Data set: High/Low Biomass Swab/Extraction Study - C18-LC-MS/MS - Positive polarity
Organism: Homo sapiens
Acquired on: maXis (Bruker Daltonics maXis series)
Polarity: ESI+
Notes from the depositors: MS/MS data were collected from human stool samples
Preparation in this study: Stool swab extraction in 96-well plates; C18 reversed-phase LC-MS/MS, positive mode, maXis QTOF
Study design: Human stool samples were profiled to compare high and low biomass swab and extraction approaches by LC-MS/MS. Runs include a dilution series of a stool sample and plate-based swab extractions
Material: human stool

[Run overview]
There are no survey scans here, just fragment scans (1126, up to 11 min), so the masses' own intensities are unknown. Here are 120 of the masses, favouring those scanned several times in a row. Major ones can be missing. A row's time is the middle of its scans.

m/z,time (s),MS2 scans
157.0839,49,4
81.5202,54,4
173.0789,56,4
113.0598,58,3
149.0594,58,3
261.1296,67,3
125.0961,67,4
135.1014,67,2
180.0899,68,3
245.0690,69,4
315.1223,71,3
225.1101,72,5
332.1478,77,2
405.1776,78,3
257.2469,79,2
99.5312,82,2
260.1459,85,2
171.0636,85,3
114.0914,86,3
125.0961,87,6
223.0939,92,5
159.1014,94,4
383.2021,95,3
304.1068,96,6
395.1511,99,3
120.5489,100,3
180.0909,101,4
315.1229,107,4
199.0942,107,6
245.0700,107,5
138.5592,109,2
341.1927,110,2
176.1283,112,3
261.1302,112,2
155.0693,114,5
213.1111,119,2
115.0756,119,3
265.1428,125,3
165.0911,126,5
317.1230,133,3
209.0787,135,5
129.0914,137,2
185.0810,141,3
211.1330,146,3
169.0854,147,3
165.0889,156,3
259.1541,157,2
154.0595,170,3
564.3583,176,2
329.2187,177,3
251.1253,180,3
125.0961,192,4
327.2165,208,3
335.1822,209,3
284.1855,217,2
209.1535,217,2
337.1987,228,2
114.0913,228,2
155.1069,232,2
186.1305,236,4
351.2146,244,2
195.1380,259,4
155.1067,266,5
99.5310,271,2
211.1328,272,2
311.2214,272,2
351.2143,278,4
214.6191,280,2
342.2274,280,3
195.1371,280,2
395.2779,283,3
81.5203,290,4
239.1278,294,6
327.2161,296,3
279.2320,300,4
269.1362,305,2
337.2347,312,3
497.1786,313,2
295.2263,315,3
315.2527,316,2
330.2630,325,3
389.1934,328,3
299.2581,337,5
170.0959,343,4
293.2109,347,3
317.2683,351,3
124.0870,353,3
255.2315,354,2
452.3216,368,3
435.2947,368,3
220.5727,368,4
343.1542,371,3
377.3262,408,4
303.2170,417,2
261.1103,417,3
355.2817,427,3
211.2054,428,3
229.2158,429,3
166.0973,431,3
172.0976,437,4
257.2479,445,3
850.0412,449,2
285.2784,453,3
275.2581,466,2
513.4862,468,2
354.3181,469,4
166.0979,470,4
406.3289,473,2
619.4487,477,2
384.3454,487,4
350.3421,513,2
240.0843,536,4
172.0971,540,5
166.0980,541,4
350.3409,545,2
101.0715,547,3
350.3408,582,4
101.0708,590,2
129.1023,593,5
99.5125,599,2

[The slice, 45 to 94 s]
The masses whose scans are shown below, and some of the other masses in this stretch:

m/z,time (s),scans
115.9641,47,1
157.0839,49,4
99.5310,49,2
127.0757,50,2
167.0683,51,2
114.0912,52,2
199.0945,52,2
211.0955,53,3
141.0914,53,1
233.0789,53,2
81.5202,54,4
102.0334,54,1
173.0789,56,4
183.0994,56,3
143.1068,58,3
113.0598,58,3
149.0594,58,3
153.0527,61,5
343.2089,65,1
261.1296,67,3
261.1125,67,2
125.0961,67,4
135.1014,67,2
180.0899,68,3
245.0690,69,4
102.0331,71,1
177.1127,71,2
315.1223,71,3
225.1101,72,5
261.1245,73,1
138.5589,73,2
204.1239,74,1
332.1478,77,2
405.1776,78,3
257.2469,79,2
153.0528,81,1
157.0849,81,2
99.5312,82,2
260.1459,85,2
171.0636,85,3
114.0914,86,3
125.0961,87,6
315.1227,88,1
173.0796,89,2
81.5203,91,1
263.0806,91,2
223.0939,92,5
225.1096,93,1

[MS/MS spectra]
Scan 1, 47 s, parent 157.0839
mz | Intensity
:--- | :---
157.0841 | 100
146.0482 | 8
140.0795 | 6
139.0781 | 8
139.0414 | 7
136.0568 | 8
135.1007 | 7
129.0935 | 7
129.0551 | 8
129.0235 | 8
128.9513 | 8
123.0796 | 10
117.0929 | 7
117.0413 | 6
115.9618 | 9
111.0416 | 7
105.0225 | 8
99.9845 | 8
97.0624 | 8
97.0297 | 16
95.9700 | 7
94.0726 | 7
Best ion formula, uncertain: C6H14NaO3+. Another ion of the same compound would help confirm this.

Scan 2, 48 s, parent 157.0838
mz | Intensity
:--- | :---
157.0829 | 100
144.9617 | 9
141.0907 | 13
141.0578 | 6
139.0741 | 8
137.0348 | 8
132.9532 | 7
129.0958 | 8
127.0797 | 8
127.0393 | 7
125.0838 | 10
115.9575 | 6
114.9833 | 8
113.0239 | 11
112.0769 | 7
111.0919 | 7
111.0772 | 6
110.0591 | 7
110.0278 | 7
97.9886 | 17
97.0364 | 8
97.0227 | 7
Composition C6H14NaO3+; not identified further. Another ion of the same compound would help confirm this.

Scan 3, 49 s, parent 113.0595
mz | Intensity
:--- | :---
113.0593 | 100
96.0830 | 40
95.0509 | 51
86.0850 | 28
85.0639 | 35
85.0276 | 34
Ion C6H9O2+, likely [M+H]+ of C6H8O2; structure open.

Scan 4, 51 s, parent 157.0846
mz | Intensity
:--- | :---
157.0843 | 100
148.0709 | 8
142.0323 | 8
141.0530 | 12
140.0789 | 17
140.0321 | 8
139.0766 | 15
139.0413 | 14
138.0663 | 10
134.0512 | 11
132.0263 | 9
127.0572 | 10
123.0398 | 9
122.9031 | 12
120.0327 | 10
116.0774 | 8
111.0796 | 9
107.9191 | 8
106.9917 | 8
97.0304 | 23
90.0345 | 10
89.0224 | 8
Best ion formula, uncertain: C6H14NaO3+. Another ion of the same compound would help confirm this.

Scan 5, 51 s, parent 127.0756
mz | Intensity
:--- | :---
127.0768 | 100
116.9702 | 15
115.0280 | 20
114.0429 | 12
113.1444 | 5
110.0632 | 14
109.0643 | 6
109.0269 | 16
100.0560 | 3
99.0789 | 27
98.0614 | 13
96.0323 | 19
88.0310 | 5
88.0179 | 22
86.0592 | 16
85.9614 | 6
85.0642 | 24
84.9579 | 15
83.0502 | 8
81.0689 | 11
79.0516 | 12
Ion C7H11O2+, likely [M+H]+ of C7H10O2; structure open.

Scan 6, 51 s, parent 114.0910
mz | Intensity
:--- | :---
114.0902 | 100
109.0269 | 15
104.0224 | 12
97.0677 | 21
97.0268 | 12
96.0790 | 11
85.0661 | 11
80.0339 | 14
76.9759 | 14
Composition C6H12NO+; not identified further. A better scan would help confirm this.

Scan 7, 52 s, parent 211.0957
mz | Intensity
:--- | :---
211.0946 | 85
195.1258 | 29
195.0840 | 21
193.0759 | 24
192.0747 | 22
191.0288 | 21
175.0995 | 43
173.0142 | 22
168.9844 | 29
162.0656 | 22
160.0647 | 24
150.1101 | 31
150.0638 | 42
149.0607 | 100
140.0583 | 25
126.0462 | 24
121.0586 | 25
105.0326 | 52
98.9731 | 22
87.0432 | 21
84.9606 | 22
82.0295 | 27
Composition C11H15O4+; not identified further. A better scan would help confirm this. Some main peaks are unassigned, so the spectrum may be mixed.

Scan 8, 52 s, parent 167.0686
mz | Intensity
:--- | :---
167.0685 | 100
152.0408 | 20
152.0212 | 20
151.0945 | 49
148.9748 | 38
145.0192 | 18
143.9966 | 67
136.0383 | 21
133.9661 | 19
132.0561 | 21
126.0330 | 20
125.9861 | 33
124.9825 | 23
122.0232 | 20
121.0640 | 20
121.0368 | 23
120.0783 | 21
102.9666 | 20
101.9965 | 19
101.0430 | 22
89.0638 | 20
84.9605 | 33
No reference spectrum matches. No formula scored well. Losses from the precursor: CH2O2 to 121.0640.

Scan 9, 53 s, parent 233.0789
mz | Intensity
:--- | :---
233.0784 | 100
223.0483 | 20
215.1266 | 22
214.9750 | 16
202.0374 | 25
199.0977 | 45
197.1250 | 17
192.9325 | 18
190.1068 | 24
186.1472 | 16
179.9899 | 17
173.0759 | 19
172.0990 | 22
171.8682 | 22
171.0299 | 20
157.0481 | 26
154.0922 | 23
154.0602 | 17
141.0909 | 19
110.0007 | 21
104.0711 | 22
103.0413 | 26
Best ion formula, uncertain: C11H14NaO4+. Another ion of the same compound would help confirm this. Some main peaks are unassigned, so the spectrum may be mixed.

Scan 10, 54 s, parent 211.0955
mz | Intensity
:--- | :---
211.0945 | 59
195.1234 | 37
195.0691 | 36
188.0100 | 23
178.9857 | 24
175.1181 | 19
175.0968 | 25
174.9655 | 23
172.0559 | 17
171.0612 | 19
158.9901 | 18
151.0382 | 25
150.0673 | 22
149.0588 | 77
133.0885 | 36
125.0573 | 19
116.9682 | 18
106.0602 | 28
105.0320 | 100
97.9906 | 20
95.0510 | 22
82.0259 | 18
Best ion formula, uncertain: C11H15O4+. A better scan would help confirm this. Some main peaks are unassigned, so the spectrum may be mixed.

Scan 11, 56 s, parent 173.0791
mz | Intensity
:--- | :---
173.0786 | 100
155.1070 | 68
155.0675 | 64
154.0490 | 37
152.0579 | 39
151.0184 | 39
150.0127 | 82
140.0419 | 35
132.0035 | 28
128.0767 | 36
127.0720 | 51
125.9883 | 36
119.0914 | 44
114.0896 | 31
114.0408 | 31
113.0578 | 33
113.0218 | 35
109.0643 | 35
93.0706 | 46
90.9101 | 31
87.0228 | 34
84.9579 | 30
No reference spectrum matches. No formula scored well. Losses from the precursor: H2O to 155.0675, C2H4O2 to 113.0578.

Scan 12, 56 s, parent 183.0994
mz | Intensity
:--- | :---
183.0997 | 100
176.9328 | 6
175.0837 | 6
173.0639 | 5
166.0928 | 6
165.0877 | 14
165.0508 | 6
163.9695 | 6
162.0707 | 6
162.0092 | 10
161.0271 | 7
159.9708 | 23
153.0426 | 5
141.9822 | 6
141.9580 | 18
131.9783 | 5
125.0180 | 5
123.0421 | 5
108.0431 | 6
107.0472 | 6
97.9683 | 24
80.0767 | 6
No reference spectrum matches. No formula scored well. Losses from the precursor: H2O to 165.0877.

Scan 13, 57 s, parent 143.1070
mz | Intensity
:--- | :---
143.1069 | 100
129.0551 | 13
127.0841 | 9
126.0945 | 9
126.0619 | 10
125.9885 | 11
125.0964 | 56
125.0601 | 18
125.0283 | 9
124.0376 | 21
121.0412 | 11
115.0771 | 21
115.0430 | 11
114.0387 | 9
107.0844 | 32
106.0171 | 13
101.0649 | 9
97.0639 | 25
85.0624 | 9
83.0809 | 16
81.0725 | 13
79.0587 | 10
Composition C8H15O2+; not identified further.

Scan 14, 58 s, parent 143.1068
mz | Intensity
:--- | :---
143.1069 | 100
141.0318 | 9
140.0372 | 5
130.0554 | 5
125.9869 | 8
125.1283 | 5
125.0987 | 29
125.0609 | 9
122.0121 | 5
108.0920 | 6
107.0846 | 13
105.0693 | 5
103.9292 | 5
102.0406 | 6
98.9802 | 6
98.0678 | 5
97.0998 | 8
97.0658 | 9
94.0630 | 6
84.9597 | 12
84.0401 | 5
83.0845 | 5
Composition C8H15O2+; not identified further.

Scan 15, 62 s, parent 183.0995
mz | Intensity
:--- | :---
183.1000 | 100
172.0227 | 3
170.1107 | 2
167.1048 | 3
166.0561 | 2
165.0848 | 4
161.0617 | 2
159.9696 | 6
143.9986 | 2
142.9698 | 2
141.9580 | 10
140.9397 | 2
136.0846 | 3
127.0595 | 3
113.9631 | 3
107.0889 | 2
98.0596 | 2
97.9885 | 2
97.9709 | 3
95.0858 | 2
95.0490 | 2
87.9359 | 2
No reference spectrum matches. No formula scored well.

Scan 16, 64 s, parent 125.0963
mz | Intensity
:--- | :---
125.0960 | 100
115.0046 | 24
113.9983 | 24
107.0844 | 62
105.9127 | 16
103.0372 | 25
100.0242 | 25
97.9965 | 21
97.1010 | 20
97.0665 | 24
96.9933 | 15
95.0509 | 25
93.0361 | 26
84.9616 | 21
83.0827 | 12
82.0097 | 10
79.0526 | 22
Best ion formula, uncertain: C8H13O+.

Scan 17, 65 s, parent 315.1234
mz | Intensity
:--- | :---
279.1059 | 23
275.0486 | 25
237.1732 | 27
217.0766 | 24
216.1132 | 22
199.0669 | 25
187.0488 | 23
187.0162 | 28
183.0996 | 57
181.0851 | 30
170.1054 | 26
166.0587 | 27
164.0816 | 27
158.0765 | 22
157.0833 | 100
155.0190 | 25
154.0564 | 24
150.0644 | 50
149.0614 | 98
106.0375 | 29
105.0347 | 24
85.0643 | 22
Best ion formula, uncertain: C18H19O5+. A better scan would help confirm this. Some main peaks are unassigned, so the spectrum may be mixed.

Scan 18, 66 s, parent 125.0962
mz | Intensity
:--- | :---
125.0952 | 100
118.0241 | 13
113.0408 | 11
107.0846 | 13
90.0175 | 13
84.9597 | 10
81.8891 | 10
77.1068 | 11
Best ion formula, uncertain: C8H13O+.

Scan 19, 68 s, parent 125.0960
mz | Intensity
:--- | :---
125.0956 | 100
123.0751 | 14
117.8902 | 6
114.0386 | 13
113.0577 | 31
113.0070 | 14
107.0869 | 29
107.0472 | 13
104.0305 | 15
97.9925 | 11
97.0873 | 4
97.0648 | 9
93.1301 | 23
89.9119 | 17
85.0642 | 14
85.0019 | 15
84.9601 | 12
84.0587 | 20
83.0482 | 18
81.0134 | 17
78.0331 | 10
Ion C8H13O+, likely [M+H]+ of C8H12O; structure open.

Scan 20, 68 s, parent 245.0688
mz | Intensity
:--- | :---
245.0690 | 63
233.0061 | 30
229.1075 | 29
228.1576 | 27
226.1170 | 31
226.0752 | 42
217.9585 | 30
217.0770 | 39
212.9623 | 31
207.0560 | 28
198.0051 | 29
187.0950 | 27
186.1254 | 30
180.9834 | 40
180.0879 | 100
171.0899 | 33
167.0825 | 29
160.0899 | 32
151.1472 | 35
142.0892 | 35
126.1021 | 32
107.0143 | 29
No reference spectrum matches. No formula scored well.

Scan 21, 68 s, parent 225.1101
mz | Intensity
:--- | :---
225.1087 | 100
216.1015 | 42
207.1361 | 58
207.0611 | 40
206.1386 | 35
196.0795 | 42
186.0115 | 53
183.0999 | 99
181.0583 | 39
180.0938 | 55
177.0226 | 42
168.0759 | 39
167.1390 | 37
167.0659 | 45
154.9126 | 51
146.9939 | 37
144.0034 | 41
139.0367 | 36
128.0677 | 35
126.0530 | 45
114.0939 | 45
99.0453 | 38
Best ion formula, uncertain: C10H18NaO4+. The call may need more than this one scan. Some main peaks are unassigned, so the spectrum may be mixed.

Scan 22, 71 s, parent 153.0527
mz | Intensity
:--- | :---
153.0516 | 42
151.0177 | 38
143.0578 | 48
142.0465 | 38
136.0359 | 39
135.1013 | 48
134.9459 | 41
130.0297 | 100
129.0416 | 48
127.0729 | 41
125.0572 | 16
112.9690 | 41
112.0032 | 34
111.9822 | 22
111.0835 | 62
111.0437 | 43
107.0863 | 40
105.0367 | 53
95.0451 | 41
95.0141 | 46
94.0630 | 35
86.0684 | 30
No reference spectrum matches. No formula scored well. Losses from the precursor: CO to 125.0572.

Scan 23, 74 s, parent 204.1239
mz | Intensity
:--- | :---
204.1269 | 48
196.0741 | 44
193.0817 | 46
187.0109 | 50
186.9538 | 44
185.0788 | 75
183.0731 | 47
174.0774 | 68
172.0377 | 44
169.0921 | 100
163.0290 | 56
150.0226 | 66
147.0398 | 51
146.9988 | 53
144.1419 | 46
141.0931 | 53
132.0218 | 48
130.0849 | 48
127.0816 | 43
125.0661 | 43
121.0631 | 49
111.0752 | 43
Best ion formula, uncertain: C9H18NO4+. A better scan would help confirm this. Some main peaks are unassigned, so the spectrum may be mixed.

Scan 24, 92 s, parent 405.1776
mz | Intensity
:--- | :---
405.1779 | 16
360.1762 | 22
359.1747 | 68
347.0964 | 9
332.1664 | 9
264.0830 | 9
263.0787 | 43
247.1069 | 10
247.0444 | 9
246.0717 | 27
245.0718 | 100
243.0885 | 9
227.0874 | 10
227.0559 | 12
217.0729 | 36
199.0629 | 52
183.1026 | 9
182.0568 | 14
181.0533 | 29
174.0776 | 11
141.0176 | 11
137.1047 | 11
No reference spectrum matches. Tentative formulas, best first: C19H25N4O6+ 0.25.

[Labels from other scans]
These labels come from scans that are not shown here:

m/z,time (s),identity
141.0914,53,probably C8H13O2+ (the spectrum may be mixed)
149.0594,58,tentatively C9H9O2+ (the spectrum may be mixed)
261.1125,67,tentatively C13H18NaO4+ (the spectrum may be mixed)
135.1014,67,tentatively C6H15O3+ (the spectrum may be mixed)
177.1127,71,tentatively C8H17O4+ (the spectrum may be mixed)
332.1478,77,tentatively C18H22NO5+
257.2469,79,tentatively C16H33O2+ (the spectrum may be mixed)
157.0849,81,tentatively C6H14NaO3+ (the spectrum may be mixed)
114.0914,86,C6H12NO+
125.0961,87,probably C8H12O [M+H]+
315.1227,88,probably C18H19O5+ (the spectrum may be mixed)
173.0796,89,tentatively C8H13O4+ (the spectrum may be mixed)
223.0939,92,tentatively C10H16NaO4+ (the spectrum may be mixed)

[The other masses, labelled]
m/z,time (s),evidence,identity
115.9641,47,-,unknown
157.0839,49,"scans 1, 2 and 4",tentatively C6H14NaO3+
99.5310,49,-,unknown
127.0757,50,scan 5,probably C7H10O2 [M+H]+
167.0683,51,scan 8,unknown
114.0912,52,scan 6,probably C6H12NO+
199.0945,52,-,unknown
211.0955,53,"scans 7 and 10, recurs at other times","probably C11H15O4+ (the spectrum may be mixed) (perhaps background, or a peak's tail)"
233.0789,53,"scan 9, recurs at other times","tentatively C11H14NaO4+ (the spectrum may be mixed) (perhaps background, or a peak's tail)"
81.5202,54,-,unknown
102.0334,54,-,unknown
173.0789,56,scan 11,unknown
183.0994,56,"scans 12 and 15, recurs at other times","unknown (perhaps background, or a peak's tail)"
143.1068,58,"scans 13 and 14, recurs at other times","probably C8H15O2+ (perhaps background, or a peak's tail)"
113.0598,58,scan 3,probably C6H8O2 [M+H]+
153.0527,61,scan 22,unknown
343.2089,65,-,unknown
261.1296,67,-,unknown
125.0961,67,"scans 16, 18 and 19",probably C8H12O [M+H]+
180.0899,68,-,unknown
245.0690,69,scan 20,unknown
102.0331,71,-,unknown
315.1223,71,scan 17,tentatively C18H19O5+ (the spectrum may be mixed)
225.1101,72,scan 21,tentatively C10H18NaO4+ (the spectrum may be mixed)
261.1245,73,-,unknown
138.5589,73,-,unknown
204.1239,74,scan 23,tentatively C9H18NO4+ (the spectrum may be mixed)
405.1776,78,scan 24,unknown
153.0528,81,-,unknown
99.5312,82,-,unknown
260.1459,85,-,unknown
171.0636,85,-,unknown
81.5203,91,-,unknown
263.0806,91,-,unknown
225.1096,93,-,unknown